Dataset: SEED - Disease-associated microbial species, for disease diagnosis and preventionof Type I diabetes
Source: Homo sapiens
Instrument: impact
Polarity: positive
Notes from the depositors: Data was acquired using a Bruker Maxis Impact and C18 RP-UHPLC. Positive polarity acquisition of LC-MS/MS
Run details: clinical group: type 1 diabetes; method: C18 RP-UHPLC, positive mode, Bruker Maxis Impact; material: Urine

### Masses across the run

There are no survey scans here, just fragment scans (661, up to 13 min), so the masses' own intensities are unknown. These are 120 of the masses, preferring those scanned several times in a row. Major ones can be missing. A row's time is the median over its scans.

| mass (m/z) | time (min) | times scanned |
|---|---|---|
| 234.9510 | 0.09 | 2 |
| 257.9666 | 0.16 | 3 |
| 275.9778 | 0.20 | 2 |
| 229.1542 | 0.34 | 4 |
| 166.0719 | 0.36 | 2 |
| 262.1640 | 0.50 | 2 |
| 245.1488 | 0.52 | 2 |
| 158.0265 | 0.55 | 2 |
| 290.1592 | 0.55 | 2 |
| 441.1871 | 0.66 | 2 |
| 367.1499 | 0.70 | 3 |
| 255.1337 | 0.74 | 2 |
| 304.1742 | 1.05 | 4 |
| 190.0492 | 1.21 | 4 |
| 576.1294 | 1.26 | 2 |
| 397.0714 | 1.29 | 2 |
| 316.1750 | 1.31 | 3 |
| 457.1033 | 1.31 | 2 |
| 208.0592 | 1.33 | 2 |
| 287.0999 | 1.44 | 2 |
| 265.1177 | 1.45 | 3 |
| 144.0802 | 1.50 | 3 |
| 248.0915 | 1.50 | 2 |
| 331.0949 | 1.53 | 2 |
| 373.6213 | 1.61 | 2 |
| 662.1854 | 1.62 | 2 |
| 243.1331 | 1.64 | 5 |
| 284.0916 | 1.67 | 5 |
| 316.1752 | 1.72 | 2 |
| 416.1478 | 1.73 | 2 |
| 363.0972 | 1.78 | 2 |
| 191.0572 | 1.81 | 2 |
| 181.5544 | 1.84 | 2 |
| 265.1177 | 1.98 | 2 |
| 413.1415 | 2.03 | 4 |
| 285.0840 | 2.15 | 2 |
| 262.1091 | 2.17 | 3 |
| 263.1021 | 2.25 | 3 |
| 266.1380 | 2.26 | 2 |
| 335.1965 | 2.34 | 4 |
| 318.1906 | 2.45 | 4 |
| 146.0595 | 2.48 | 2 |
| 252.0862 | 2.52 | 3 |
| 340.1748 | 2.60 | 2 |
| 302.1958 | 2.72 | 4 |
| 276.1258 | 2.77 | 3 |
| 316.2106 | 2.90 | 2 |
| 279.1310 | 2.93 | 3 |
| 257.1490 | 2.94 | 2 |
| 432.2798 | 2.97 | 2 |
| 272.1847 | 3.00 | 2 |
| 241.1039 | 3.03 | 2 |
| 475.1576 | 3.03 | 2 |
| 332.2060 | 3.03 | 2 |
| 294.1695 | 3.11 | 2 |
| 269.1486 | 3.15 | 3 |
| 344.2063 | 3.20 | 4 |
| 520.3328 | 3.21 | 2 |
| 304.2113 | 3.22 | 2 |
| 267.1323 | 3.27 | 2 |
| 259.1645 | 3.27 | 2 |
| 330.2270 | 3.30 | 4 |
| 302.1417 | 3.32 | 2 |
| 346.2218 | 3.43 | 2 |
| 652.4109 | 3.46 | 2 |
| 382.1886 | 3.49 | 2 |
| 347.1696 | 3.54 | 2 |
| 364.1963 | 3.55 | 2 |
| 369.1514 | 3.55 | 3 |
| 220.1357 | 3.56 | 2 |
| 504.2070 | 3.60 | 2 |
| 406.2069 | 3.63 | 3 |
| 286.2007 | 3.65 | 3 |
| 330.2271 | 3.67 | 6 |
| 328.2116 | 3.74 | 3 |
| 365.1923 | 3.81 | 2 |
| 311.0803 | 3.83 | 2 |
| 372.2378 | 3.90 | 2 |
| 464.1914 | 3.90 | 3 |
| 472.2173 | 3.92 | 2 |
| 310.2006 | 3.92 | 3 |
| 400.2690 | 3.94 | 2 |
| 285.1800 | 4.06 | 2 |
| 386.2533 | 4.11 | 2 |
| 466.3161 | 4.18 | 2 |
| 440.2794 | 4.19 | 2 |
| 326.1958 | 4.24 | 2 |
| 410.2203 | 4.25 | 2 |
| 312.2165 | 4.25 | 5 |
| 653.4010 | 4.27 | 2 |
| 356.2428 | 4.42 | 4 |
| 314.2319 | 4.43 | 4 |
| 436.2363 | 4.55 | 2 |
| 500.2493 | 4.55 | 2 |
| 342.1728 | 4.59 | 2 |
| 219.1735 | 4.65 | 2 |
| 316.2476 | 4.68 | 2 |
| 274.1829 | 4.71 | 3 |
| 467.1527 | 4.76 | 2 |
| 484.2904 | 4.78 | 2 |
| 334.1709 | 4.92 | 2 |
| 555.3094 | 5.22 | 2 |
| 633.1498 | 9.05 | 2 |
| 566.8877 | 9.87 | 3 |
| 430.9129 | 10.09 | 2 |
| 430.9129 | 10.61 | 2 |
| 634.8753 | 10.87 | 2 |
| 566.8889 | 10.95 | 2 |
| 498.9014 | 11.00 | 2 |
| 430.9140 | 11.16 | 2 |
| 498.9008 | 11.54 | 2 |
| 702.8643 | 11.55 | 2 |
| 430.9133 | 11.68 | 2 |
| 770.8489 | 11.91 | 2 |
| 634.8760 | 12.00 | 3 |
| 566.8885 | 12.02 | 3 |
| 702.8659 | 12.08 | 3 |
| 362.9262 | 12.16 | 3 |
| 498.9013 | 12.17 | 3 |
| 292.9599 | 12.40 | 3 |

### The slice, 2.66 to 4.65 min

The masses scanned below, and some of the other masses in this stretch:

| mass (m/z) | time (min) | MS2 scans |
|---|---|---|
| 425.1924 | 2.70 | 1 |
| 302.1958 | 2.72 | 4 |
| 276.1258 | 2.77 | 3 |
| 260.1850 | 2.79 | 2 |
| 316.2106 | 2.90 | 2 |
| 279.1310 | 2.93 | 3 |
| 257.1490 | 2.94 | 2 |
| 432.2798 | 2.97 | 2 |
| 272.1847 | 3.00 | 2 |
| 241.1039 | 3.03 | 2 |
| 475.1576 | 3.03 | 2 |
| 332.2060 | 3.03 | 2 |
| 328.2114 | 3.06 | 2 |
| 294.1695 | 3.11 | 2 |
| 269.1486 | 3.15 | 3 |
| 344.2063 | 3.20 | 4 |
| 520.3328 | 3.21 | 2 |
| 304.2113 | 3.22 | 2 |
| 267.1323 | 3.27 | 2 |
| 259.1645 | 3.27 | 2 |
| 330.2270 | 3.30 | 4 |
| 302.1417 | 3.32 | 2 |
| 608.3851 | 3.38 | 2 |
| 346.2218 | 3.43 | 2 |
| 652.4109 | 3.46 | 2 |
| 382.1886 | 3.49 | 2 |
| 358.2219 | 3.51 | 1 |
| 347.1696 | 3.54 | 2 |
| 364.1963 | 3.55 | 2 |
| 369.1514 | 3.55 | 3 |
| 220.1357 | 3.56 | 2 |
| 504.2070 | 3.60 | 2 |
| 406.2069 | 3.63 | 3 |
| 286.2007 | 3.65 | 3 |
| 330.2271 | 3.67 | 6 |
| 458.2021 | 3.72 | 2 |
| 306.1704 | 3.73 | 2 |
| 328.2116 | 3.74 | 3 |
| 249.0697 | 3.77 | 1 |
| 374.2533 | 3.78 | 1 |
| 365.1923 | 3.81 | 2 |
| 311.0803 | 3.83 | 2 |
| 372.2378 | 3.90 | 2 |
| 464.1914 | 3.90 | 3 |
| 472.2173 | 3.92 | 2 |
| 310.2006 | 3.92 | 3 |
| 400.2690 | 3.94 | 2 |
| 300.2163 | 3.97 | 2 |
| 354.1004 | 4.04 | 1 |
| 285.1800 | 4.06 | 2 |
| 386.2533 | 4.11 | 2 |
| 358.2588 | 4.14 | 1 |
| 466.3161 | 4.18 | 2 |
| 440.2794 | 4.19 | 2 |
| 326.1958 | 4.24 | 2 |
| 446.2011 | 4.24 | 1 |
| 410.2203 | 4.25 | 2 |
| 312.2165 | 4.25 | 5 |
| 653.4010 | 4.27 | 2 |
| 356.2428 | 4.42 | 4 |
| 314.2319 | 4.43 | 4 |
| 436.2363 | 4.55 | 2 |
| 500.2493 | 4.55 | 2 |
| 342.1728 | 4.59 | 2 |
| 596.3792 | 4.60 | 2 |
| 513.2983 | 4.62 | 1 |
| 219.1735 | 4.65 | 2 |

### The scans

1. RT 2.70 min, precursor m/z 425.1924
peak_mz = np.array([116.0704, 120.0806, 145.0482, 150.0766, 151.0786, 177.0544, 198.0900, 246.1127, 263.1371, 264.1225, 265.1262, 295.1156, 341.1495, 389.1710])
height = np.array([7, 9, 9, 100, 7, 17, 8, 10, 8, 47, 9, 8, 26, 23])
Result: Mass differences fit 2 H2O to 389.1710. By mass alone: 120.0806 C8H10N+, 116.0704 C5H10NO2+.

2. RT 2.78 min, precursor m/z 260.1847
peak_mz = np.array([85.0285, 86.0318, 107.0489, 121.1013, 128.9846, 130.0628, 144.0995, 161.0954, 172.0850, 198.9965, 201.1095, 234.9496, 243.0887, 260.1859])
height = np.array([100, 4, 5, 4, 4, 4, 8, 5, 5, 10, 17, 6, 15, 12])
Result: Ion formula C13H26NO4+; adduct and structure open. (p = 0.98) Class: Fatty Acyls.

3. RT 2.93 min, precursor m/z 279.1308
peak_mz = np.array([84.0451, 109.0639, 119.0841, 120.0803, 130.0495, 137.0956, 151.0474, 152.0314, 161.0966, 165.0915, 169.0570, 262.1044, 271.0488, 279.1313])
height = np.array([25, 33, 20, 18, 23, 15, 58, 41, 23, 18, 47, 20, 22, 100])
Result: Likely formula C12H20N2O4 ([M+Na]+, ion C12H20N2NaO4+). (p = 0.96). Class: Carboxylic acids and derivatives.
Ranked candidates for C12H20N2O4 [M+Na]+:
- C=CCCCCC(=O)NC(CCC(N)=O)C(=O)O (in silico), p=0.11
- N(2)-[(2E)-3-methylhex-2-enoyl]-glutamine, CCCC(C)=CC(=O)NC(CCC(N)=O)C(=O)O, p=0.10
- not listed, p=0.79

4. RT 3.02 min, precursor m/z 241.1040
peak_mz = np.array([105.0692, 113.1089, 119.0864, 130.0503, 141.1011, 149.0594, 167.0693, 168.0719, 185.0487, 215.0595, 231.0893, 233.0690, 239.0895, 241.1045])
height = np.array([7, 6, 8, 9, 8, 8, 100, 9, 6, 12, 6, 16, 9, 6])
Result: Likely formula C10H18O5 ([M+Na]+, ion C10H18NaO5+). This ion alone may not settle the call. (p = 0.92)

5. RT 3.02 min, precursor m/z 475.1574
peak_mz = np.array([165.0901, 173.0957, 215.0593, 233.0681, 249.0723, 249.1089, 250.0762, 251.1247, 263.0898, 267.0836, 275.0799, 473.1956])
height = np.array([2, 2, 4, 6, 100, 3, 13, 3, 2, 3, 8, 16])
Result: Tentative composition C22H28NaO10+. (p = 0.75)

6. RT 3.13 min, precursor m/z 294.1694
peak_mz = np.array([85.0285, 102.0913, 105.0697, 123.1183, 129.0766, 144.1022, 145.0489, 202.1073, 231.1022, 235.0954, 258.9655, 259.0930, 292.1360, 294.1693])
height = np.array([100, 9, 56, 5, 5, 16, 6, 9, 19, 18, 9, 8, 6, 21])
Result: Fragment formulas: 235.0954 C13H15O4+, 231.1022 C14H15O3+, 144.1022 C7H14NO2+, 105.0697 C8H9+, 102.0913 C5H12NO+, 85.0285 C4H5O2+. Ion formula C16H24NO4+; adduct and structure open. (p = 1.00)

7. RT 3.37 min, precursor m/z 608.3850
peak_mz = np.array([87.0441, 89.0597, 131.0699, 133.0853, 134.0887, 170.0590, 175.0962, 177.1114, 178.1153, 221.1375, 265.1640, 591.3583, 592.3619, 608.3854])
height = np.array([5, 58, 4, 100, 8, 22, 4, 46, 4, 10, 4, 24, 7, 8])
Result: Ion formula C26H58NO14+; adduct and structure open. (p = 1.00) Class: Organooxygen compounds.

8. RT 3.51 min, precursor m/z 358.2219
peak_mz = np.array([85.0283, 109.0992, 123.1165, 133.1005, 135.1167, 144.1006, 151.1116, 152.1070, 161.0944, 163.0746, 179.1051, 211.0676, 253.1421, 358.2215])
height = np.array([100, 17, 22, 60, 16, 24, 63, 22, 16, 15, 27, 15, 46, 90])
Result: Lipid: CAR 11:2;O2 (C18H31NO6, [M+H]+).

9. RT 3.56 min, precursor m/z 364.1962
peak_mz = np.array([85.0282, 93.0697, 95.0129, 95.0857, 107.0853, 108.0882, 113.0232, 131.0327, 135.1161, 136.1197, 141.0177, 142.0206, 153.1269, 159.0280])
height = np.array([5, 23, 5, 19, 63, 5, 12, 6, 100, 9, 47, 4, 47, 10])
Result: Peaks explained: 153.1269 C10H17O+, 141.0177 C6H5O4+, 135.1161 C10H15+, 107.0853 C8H11+, 95.0857 C7H11+, 93.0697 C7H9+. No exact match. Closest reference: 2-(hydroxymethyl)-6-[4-(hydroxymethyl)-1-propan-2-ylcyclohex-3-en-1-yl]oxyoxane-3,4,5-triol, CC(C)C1(OC2OC(CO)C(O)C(O)C2O)CC=C(CO)CC1 ([M+NH4]+ 350.2173), shifted by +13.9793 (+O -H2). That gives C16H26O8 ([M+NH4]+). Treat the relationship as a lead only.

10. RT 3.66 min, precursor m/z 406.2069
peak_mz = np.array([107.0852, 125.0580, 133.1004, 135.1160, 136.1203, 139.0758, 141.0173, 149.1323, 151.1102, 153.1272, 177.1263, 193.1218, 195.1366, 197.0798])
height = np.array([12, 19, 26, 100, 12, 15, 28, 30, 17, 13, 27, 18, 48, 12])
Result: Peaks explained: 195.1366 C12H19O2+, 135.1160 C10H15+. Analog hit: 2-[2-[(Z)-pent-2-enyl]-3-[3,4,5-trihydroxy-6-(hydroxymethyl)oxan-2-yl]oxycyclopentyl]acetic acid | CCC=CCC1C(CC(=O)O)CCC1OC1OC(CO)C(O)C(O)C1O | [M+NH4]+ | delta +13.9793 | +O -H2. That gives C18H28O9 ([M+NH4]+). The scaffold is a hypothesis.

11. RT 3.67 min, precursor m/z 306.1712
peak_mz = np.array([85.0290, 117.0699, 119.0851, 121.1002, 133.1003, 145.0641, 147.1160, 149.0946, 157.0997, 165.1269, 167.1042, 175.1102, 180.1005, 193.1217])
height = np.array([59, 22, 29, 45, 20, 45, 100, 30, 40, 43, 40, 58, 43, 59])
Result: Likely formula C14H24O4S ([M+NH4]+, ion C14H28NO4S+). (p = 0.73)

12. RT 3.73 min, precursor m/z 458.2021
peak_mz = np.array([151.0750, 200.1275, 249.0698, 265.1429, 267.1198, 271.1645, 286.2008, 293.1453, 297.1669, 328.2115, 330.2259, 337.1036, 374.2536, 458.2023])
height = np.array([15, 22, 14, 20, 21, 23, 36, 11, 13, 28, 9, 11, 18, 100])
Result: Ion formula C21H32NO10+; adduct and structure open. (p = 0.91) Class: Organooxygen compounds. A better scan would help confirm this.

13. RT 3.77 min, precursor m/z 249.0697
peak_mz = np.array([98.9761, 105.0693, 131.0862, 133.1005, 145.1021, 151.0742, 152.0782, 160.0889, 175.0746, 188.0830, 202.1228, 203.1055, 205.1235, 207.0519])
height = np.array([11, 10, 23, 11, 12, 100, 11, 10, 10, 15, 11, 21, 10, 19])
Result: By mass alone: 133.1005 C10H13+, 105.0693 C8H9+.

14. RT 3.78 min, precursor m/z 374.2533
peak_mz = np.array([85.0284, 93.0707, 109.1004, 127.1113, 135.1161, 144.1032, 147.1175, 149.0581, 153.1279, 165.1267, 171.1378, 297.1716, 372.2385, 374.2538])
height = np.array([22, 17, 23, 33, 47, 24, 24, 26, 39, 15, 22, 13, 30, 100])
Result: Ion formula C19H36NO6+; adduct and structure open. (p = 0.98)

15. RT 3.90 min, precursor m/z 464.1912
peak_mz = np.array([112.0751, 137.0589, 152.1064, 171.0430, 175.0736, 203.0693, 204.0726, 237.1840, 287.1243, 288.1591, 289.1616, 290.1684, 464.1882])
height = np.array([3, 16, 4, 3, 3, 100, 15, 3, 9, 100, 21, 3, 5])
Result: Assigned ions: 288.1591 C17H22NO3+, 203.0693 C12H11O3+, 152.1064 C9H14NO+, 137.0589 C8H9O2+. Likely formula C23H29NO9 ([M+H]+, ion C23H30NO9+). (p = 0.96). Class: Organooxygen compounds.
Ranked candidates for C23H29NO9 [M+H]+:
- COc1cc(C=CC=CC(=O)N2CCCCC2)ccc1OC1OC(C(=O)O)C(O)C(O)C1O (in silico), p=0.21
- COc1ccc(C=CC=CC(=O)N2CCCCC2)cc1OC1OC(C(=O)O)C(O)C(O)C1O (in silico), p=0.03
- not listed, p=0.76

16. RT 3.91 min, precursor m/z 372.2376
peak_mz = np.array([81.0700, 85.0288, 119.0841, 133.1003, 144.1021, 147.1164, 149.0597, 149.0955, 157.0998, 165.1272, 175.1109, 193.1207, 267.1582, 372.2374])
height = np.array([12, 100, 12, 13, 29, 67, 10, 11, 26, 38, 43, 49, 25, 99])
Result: Assigned ions: 193.1207 C12H17O2+, 175.1109 C12H15O+, 165.1272 C11H17O+, 147.1164 C11H15+, 144.1021 C7H14NO2+, 85.0288 C4H5O2+. CAR 12:2;O2, C19H33NO6, [M+H]+; acylcarnitine by its class-specific fragments. The places of the oxygens and of any double bond are not determined.

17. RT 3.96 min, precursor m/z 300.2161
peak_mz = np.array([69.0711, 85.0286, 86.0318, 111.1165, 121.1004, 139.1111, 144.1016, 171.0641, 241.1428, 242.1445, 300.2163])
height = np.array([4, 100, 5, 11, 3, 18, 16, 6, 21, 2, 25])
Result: Peaks explained: 241.1428 C13H21O4+, 85.0286 C4H5O2+. Level 3: CAR 9:1 | C16H29NO4 | [M+H]+. Double-bond position and branching are not determined.

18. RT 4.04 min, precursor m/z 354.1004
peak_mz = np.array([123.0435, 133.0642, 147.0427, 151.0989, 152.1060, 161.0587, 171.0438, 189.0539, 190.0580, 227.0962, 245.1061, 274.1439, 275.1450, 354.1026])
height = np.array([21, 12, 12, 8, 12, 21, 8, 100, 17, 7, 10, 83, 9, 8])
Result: Likely formula C16H19NO6S ([M+H]+, ion C16H20NO6S+). (p = 0.98).
Ranked candidates for C16H19NO6S [M+H]+:
- O=C(C=CC=Cc1ccc(O)c(OS(=O)(=O)O)c1)N1CCCCC1 (in silico), p=0.08
- O=C(C=CC=Cc1ccc(OS(=O)(=O)O)c(O)c1)N1CCCCC1 (in silico), p=0.07
- not listed, p=0.85

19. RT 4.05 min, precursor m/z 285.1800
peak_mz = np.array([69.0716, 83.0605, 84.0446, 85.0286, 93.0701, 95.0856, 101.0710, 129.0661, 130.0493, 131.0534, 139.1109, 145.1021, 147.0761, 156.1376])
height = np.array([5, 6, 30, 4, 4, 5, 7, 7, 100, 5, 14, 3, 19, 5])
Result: Ion formula C14H25N2O4+; adduct and structure open. (p = 1.00) Class: Carboxylic acids and derivatives.

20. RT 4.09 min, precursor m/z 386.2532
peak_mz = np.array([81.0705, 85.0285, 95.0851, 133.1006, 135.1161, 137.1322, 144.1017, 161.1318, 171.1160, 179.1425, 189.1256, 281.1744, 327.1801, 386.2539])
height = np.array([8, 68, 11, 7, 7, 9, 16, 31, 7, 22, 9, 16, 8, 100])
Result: acylcarnitine; CAR 13:2;O2; C20H35NO6; [M+H]+.

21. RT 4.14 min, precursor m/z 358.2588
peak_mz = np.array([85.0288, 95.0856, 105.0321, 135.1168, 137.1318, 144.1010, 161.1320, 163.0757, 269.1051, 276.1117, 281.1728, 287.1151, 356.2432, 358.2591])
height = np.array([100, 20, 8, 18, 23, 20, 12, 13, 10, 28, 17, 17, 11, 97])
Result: CAR 12:1;O, C19H35NO5, [M+H]+; acylcarnitine by its class-specific fragments. Only the carbons, unsaturation and extra oxygens of the chain are known.

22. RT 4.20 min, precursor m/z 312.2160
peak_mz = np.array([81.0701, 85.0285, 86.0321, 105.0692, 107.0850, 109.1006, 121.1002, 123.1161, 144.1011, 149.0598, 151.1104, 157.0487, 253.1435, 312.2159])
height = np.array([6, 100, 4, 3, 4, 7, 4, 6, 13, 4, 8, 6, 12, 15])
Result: Fragment formulas: 253.1435 C14H21O4+, 151.1104 C10H15O+, 144.1011 C7H14NO2+, 85.0285 C4H5O2+. acylcarnitine; CAR 10:2; C17H29NO4; [M+H]+.

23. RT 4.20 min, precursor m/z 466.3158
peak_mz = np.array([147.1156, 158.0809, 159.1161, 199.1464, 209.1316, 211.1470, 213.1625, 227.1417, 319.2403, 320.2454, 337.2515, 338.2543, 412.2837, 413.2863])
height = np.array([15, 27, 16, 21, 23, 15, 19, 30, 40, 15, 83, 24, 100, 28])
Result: [M+H]+, C26H43NO6, C1C2C(C(O)CC3CC(O)CCC32C)C2CCC(C(C)CCC(=O)NCC(=O)O)C2(C)C1O, glycocholic acid [level 2] The spectrum does not separate it from glycohyocholic acid (CC(CCC(=O)NCC(=O)O)C1CCC2C3C(O)C(O)C4CC(O)CCC4(C)C3CCC12C). (Steroids and steroid derivatives)

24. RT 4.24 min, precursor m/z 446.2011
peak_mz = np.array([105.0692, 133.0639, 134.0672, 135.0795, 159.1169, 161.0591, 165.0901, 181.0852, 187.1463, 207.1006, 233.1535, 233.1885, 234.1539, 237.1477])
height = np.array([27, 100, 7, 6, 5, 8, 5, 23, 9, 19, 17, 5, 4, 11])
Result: By mass alone: 159.1169 C12H15+, 105.0692 C8H9+. Candidate ion formulas, none certain: C20H32NO10+, score 0.67. If right, neutral C20H28O10, [M+NH4]+.

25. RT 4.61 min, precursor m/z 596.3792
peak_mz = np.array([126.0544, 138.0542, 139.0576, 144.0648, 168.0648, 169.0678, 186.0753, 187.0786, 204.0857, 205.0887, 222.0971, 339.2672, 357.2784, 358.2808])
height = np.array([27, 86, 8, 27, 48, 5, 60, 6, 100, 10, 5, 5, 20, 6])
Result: [M+H]+ of C32H53NO9; a weak lead is CC(=O)NC1C(OC2CC3C4CCC(C(C)CCC(=O)O)C4(C)CCC3C3(C)CCC(O)CC23)OC(CO)C(O)C1O or something close to it. (p = 0.52). Class: Steroids and steroid derivatives.
Ranked candidates for C32H53NO9 [M+H]+:
- CC(=O)NC1C(OC2CC3C4CCC(C(C)CCC(=O)O)C4(C)CCC3C3(C)CCC(O)CC23)OC(CO)C(O)C1O, p=0.11
- CC(=O)NC1C(OC2CCC3(C)C(C2)CC(O)C2C3CCC3(C)C(C(C)CCC(=O)O)CCC23)OC(CO)C(O)C1O, p=0.08
- CC(=O)NC1C(OC2CC3CC(O)CCC3(C)C3CCC4(C)C(C(C)CCC(=O)O)CCC4C23)OC(CO)C(O)C1O, p=0.05
- CC(=O)NC1C(OC2CCC3(C)C(CCC4C3CC(O)C3(C)C(C(C)CCC(=O)O)CCC43)C2)OC(CO)C(O)C1O, p=0.05
- CC(=O)NC1C(OC2CCC3(C)C(C2)C(O)CC2C4CCC(C(C)CCC(=O)O)C4(C)CCC23)OC(CO)C(O)C1O, p=0.04
- not listed, p=0.67

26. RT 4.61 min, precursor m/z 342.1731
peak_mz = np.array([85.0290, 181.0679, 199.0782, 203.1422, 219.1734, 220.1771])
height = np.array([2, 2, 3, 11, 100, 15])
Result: Candidate ion formulas, none certain: C17H28NO4S+, score 0.52. If right, neutral C17H27NO4S, [M+H]+.

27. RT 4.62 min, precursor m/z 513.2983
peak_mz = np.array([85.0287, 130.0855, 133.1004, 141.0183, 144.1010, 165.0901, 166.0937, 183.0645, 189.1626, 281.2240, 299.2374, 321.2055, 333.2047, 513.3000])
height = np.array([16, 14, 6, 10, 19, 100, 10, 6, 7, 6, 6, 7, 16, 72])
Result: By mass alone: 141.0183 C6H5O4+, 133.1004 C10H13+, 85.0287 C4H5O2+. Candidate ion formulas, none certain: C26H45N2O6S+, score 0.24.

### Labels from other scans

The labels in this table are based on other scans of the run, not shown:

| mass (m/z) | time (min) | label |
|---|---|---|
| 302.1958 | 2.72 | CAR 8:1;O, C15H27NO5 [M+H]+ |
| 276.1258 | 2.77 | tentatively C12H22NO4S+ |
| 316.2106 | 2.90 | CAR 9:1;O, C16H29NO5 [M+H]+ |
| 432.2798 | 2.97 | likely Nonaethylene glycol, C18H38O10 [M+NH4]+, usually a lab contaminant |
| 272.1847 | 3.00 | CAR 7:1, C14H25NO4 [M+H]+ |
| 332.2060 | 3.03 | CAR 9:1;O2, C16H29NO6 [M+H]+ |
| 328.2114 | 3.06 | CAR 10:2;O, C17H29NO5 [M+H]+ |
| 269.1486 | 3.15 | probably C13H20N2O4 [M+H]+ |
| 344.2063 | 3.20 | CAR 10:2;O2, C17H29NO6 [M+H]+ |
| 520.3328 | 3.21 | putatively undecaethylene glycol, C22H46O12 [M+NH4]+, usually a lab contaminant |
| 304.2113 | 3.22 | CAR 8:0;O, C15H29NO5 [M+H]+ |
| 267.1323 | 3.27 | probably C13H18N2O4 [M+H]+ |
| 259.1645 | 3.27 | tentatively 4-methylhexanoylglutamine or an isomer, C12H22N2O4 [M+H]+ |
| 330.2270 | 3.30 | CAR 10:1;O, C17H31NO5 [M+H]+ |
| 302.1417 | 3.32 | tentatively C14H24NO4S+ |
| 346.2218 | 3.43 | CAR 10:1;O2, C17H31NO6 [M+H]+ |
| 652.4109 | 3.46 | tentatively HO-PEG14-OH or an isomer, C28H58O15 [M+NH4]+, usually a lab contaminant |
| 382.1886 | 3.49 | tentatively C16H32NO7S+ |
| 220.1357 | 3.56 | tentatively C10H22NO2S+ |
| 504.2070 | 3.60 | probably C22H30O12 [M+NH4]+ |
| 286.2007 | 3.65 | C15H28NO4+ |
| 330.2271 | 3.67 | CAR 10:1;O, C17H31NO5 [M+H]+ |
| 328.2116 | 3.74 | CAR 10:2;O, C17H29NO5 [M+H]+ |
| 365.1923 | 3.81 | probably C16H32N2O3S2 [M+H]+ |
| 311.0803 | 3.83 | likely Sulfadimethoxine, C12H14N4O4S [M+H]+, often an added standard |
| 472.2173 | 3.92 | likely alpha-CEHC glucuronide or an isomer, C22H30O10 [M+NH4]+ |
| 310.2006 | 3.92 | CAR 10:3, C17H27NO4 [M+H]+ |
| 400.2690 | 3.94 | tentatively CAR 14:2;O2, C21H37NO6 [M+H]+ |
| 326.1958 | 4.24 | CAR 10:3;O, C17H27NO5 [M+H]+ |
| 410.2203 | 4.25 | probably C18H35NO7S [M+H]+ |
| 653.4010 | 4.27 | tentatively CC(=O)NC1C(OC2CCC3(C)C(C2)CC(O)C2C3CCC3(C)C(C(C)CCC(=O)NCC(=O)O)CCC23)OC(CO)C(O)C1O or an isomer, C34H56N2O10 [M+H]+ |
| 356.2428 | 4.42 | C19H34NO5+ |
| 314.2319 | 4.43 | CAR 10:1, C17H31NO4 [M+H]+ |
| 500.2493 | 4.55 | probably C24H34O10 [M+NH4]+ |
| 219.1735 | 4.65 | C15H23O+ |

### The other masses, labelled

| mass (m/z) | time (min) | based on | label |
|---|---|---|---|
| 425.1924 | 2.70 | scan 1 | not assigned |
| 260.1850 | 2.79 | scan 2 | C13H26NO4+ |
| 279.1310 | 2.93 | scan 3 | probably C12H20N2O4 [M+Na]+ |
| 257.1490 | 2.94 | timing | probably [M+H]+ of the molecule that gives 279.1310 (C12H20N2O4) |
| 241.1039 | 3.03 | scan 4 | probably C10H18O5 [M+Na]+ |
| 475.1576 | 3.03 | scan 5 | tentatively C22H28NaO10+ |
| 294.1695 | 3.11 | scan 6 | C16H24NO4+ |
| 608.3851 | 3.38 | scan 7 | C26H58NO14+ |
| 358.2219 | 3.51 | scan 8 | CAR 11:2;O2, C18H31NO6 [M+H]+ |
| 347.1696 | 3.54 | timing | probably [M+H]+ of the molecule that gives 364.1963 (C16H26O8) |
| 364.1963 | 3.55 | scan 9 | probably C16H26O8 [M+NH4]+ |
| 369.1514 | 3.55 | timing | probably [M+Na]+ of the molecule that gives 364.1963 (C16H26O8) |
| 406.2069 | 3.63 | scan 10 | probably C18H28O9 [M+NH4]+ |
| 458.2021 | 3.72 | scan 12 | probably C21H32NO10+ |
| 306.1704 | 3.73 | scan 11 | probably C14H24O4S [M+NH4]+ |
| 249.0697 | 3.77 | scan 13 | not assigned |
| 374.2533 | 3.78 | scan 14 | C19H36NO6+ |
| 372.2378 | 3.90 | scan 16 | CAR 12:2;O2, C19H33NO6 [M+H]+ |
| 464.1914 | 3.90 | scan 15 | probably C23H29NO9 [M+H]+ |
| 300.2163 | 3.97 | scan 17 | CAR 9:1, C16H29NO4 [M+H]+ |
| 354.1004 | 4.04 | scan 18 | probably C16H19NO6S [M+H]+ |
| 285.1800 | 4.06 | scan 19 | C14H25N2O4+ |
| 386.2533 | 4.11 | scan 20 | CAR 13:2;O2, C20H35NO6 [M+H]+ |
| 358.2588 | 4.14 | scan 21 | CAR 12:1;O, C19H35NO5 [M+H]+ |
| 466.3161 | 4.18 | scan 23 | putatively glycocholic acid or an isomer, C26H43NO6 [M+H]+ |
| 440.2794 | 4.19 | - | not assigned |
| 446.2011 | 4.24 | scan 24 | not assigned |
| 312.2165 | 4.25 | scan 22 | CAR 10:2, C17H29NO4 [M+H]+ |
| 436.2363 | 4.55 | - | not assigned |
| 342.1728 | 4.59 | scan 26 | not assigned |
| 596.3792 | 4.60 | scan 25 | tentatively CC(=O)NC1C(OC2CC3C4CCC(C(C)CCC(=O)O)C4(C)CCC3C3(C)CCC(O)CC23)OC(CO)C(O)C1O or an isomer, C32H53NO9 [M+H]+ |
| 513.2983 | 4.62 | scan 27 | not assigned |

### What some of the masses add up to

- At 2.93 min, 2 masses probably come from one molecule, C12H20N2O4: 279.1310 [M+Na]+ and 257.1490 [M+H]+.
- At 3.55 min, 3 masses probably come from one molecule, C16H26O8: 364.1963 [M+NH4]+, 347.1696 [M+H]+ and 369.1514 [M+Na]+.